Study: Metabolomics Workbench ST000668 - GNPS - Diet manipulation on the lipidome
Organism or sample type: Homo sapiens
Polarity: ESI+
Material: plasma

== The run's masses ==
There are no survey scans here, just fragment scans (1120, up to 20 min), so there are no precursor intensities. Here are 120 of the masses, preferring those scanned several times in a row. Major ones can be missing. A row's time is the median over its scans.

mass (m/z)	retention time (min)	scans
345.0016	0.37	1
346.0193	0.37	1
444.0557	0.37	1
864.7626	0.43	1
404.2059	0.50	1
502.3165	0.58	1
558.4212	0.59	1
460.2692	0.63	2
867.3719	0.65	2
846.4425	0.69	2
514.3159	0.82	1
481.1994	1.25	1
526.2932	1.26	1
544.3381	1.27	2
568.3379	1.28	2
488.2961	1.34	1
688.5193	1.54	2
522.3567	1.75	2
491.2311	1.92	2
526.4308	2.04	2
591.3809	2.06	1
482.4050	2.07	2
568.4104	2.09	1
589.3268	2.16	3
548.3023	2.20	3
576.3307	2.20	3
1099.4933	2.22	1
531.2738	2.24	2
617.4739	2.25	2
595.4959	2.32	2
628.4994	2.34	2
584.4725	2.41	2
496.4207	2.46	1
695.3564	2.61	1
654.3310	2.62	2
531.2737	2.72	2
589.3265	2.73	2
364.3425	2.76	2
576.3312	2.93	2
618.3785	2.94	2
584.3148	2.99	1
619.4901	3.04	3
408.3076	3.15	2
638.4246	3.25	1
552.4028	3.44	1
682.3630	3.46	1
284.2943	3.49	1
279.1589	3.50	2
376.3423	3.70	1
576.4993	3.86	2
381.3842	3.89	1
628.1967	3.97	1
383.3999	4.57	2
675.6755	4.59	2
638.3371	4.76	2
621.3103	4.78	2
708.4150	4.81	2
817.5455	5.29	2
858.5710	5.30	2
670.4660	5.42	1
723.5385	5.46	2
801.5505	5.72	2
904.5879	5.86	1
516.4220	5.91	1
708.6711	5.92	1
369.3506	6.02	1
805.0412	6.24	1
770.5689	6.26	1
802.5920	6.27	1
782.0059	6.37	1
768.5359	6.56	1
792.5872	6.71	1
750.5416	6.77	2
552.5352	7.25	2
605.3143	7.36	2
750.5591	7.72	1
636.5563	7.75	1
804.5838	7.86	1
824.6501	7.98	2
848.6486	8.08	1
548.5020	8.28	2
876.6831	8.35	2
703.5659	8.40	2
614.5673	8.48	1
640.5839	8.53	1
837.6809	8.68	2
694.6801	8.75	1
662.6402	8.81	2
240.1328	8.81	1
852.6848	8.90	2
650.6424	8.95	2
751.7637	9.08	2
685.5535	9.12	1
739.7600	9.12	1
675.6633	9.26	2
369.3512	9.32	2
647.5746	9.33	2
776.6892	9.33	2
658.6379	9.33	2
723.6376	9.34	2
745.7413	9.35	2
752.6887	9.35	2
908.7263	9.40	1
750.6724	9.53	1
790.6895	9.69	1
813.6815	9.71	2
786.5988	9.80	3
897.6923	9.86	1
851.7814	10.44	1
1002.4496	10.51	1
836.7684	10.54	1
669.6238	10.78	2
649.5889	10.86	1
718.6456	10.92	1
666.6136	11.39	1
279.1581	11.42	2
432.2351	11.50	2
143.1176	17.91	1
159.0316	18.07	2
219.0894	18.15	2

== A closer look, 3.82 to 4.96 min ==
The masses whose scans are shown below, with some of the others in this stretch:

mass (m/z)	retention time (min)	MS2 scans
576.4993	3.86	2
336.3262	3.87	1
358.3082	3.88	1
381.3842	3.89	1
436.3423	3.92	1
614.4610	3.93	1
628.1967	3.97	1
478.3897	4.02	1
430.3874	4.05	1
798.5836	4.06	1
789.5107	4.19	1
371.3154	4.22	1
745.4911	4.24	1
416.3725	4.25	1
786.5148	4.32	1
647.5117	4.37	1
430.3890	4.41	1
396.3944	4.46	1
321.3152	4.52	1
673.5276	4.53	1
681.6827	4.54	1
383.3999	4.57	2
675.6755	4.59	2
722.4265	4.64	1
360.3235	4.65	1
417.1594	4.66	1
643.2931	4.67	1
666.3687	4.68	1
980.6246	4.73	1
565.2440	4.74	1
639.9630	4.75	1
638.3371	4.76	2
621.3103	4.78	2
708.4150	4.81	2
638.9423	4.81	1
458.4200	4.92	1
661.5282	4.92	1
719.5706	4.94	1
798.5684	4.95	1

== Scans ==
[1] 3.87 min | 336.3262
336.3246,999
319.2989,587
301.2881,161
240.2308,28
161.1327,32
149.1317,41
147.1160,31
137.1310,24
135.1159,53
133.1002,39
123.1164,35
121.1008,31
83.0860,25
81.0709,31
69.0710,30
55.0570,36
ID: Best ion formula, uncertain: C22H42NO+. (p = 0.77).
Peaks:
83.0860 = C6H11+
121.1008 = C9H13+
123.1164 = C9H15+
133.1002 = C10H13+
135.1159 = C10H15+
147.1160 = C11H15+
149.1317 = C11H17+ (C11H25NO lost)
161.1327 = C12H17+
240.2308 = C15H30NO+ (C7H12 lost)
301.2881 = C22H37+ (H2O + NH3 lost)
319.2989 = C22H39O+ (NH3 lost)
336.3246 = C22H42NO+ precursor

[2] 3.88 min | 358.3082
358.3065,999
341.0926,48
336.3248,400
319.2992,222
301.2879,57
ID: Best ion formula, uncertain: C22H41NNaO+. Another ion of the same compound would help confirm this.

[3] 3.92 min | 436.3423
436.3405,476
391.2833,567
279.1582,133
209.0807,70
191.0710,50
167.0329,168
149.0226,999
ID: Likely formula C26H42O4 ([M+NH4]+, ion C26H46NO4+). A better scan would help confirm this. (p = 0.86).
Peaks:
149.0226 = C8H5O3+
167.0329 = C8H7O4+
191.0710 = C11H11O3+
209.0807 = C11H13O4+
279.1582 = C16H23O4+ (C10H23N lost)
391.2833 = C24H39O4+ (C2H7N lost)
436.3405 = C26H46NO4+ precursor

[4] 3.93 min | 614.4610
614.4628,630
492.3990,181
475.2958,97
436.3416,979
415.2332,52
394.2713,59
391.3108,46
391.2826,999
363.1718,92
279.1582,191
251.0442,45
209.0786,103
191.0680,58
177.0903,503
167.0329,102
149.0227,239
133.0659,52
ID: Best ion formula, uncertain: C34H64NO8+. (p = 0.53).
Peaks:
149.0227 = C8H5O3+
167.0329 = C8H7O4+
177.0903 = C11H13O2+
279.1582 = C16H23O4+
415.2332 = C21H35O8+ (C13H29N lost)
436.3416 = C26H46NO4+ (C8H18O4 lost)
614.4628 = C34H64NO8+ precursor

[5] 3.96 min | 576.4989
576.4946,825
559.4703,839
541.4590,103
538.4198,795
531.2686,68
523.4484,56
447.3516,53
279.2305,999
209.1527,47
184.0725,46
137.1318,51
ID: Best ion formula, uncertain: C36H66NO4+. (p = 0.74).
Structure candidates for C36H62O4 [M+NH4]+, most likely first:
13,14-dipentylhexacosa-9,11,15,17-tetraenedioic acid, CCCCCC(C=CC=CCCCCCCCC(=O)O)C(C=CC=CCCCCCCCC(=O)O)CCCCC: 8%
FAHFA 18:2/18:2, CCCCCC=CCC=CCCCCCCCC(=O)OC(C=CCC=CCCCCC)CCCCCCC(=O)O: 5%
none of these: 87%
Peaks:
137.1318 = C10H17+
209.1527 = C13H21O2+
279.2305 = C18H31O2+
523.4484 = C36H59O2+ (2 H2O + NH3 lost)
541.4590 = C36H61O3+ (H2O + NH3 lost)
559.4703 = C36H63O4+ (NH3 lost)
576.4946 = C36H66NO4+ precursor

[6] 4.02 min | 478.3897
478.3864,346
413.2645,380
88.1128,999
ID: Best ion formula, uncertain: C29H52NO4+. A better scan would help confirm this. (p = 0.78).
Peaks:
88.1128 = C5H14N+
478.3864 = C29H52NO4+ precursor

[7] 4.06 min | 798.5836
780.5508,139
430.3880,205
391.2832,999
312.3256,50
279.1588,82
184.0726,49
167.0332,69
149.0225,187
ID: Best ion formula, uncertain: C48H80NO8+. Another ion of the same compound would help confirm this. (p = 0.57).
Peaks:
149.0225 = C8H5O3+
167.0332 = C8H7O4+
279.1588 = C16H23O4+
312.3256 = C20H42NO+
391.2832 = C24H39O4+
430.3880 = C25H52NO4+
780.5508 = C48H76O8+•

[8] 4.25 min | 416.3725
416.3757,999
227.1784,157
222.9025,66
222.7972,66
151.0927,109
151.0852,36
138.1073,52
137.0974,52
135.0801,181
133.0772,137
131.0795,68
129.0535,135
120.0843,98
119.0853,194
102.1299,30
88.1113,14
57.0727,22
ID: Ranked ion formulas (unconfirmed): C24H50NO4+ 0.48. By mass alone: 119.0853 C9H11+, 88.1113 C5H14N+.

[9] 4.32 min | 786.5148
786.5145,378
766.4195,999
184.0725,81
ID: Best ion formula, uncertain: C46H68N5O6+. Another ion of the same compound would help confirm this. Much of the strong signal is not assigned to this ion.

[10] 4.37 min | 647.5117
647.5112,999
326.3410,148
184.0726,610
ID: Level 3: SM 30:1;O2 | C35H71N2O6P | [M+H]+.
Peaks:
184.0726 = C5H15NO4P+
326.3410 = C21H44NO+
647.5112 = C35H72N2O6P+ precursor

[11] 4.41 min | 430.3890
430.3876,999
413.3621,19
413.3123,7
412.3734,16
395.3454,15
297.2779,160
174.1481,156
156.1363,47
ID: Likely formula C25H51NO4 ([M+H]+, ion C25H52NO4+). (p = 0.97).
Structure candidates for C25H51NO4 [M+H]+, most likely first:
CCCCCCCCCCCCCCCC(=O)OC(C)CN(CC(C)O)CC(C)O (in silico): 17%
none of these: 83%
Peaks:
174.1481 = C9H20NO2+
297.2779 = C19H37O2+ (C6H15NO2 lost)
413.3621 = C25H49O4+ (NH3 lost)
430.3876 = C25H52NO4+ precursor

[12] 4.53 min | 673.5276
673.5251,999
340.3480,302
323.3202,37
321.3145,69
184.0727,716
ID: Fragments are those of a sphingomyelin. Mass fits SM 32:2;O2, C37H73N2O6P, as [M+H]+. Sum composition; the individual chains are not resolved.
Peaks:
184.0727 = C5H15NO4P+
321.3145 = C22H41O+
673.5251 = C37H74N2O6P+ precursor

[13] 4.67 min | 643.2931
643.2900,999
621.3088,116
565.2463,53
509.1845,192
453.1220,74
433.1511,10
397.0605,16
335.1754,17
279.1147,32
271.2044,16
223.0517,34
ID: Likely formula C33H50O7P2 ([M+Na]+, ion C33H50NaO7P2+). (p = 0.72).
Structure candidates for C33H50O7P2 [M+Na]+, most likely first:
CC(C)(C)c1ccc(OP2(=O)CC3(CO2)COP(=O)(Oc2ccc(C(C)(C)C)cc2C(C)(C)C)OC3)c(C(C)(C)C)c1 (in silico): 9%
CC(C)(C)c1ccc(OP2OCC3(CO2)COP(=O)(Oc2ccc(C(C)(C)C)cc2C(C)(C)C)OC3)c(C(C)(C)C)c1: 7%
none of these: 84%
Peaks:
271.2044 = C19H27O+
397.0605 = C17H19O7P2+
643.2900 = C33H50NaO7P2+ precursor

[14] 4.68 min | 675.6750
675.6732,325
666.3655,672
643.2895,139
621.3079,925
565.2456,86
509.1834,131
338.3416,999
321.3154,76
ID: Composition C44H87N2O2+; not identified further. Much of the strong signal is not assigned to this ion.

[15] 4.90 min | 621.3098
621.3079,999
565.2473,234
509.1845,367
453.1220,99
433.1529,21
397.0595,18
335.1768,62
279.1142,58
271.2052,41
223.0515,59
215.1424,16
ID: Likely formula C33H50O7P2 ([M+H]+, ion C33H51O7P2+). (p = 0.93). Class: Benzene and substituted derivatives.
Peaks:
215.1424 = C15H19O+
223.0515 = C11H12O3P+
271.2052 = C19H27O+
279.1142 = C15H20O3P+
335.1768 = C19H28O3P+
397.0595 = C17H19O7P2+
433.1529 = C19H31O7P2+ (C14H20 lost)
453.1220 = C21H27O7P2+ (C12H24 lost)
509.1845 = C25H35O7P2+ (C8H16 lost)
565.2473 = C29H43O7P2+ (C4H8 lost)
621.3079 = C33H51O7P2+ precursor

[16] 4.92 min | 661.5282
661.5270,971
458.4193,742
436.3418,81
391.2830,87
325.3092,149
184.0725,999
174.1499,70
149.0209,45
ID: Fragments are those of a sphingomyelin. Mass fits SM 31:1;O2, C36H73N2O6P, as [M+H]+.
Peaks:
184.0725 = C5H15NO4P+
325.3092 = C21H41O2+
661.5270 = C36H74N2O6P+ precursor

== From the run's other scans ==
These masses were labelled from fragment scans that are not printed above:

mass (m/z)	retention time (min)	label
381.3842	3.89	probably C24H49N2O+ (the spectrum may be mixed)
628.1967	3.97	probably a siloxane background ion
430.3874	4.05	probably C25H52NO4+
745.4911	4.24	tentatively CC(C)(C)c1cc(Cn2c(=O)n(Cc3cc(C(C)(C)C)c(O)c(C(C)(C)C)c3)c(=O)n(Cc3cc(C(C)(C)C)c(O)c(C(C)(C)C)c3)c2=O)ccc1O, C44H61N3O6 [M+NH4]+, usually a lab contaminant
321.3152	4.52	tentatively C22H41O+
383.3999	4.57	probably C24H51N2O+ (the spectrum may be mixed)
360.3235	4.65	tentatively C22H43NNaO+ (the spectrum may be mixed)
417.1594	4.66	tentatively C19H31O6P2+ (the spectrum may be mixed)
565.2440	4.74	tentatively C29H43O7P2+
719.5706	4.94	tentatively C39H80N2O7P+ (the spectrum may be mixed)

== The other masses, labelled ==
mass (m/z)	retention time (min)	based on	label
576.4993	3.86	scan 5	tentatively C36H66NO4+
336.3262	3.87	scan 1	tentatively C22H42NO+
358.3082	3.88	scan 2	tentatively C22H41NNaO+
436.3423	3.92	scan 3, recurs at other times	probably C26H42O4 [M+NH4]+ (perhaps background, or a peak's tail)
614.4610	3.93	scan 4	tentatively C34H64NO8+
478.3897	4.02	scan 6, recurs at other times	tentatively C29H52NO4+ (perhaps background, or a peak's tail)
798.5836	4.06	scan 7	tentatively C48H80NO8+
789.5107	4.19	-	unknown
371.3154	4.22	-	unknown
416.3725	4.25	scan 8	unknown
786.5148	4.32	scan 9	tentatively C46H68N5O6+ (the spectrum may be mixed)
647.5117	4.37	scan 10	SM 30:1;O2, C35H71N2O6P [M+H]+
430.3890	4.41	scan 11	probably C25H51NO4 [M+H]+
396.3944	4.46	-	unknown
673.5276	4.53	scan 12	SM 32:2;O2, C37H73N2O6P [M+H]+
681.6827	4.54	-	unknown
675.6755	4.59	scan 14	probably C44H87N2O2+ (the spectrum may be mixed)
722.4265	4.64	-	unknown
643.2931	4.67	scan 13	probably C33H50O7P2 [M+Na]+
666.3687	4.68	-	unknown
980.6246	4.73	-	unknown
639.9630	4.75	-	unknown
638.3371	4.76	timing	probably [M+NH4]+ of the molecule that gives 621.3103 (C33H50O7P2)
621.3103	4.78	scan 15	probably C33H50O7P2 [M+H]+
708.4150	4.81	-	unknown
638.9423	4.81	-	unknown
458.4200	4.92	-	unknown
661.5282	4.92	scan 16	SM 31:1;O2, C36H73N2O6P [M+H]+
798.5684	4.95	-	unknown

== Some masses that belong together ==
- At 4.78 min, 2 masses probably come from one molecule, C33H50O7P2: 621.3103 [M+H]+ and 638.3371 [M+NH4]+.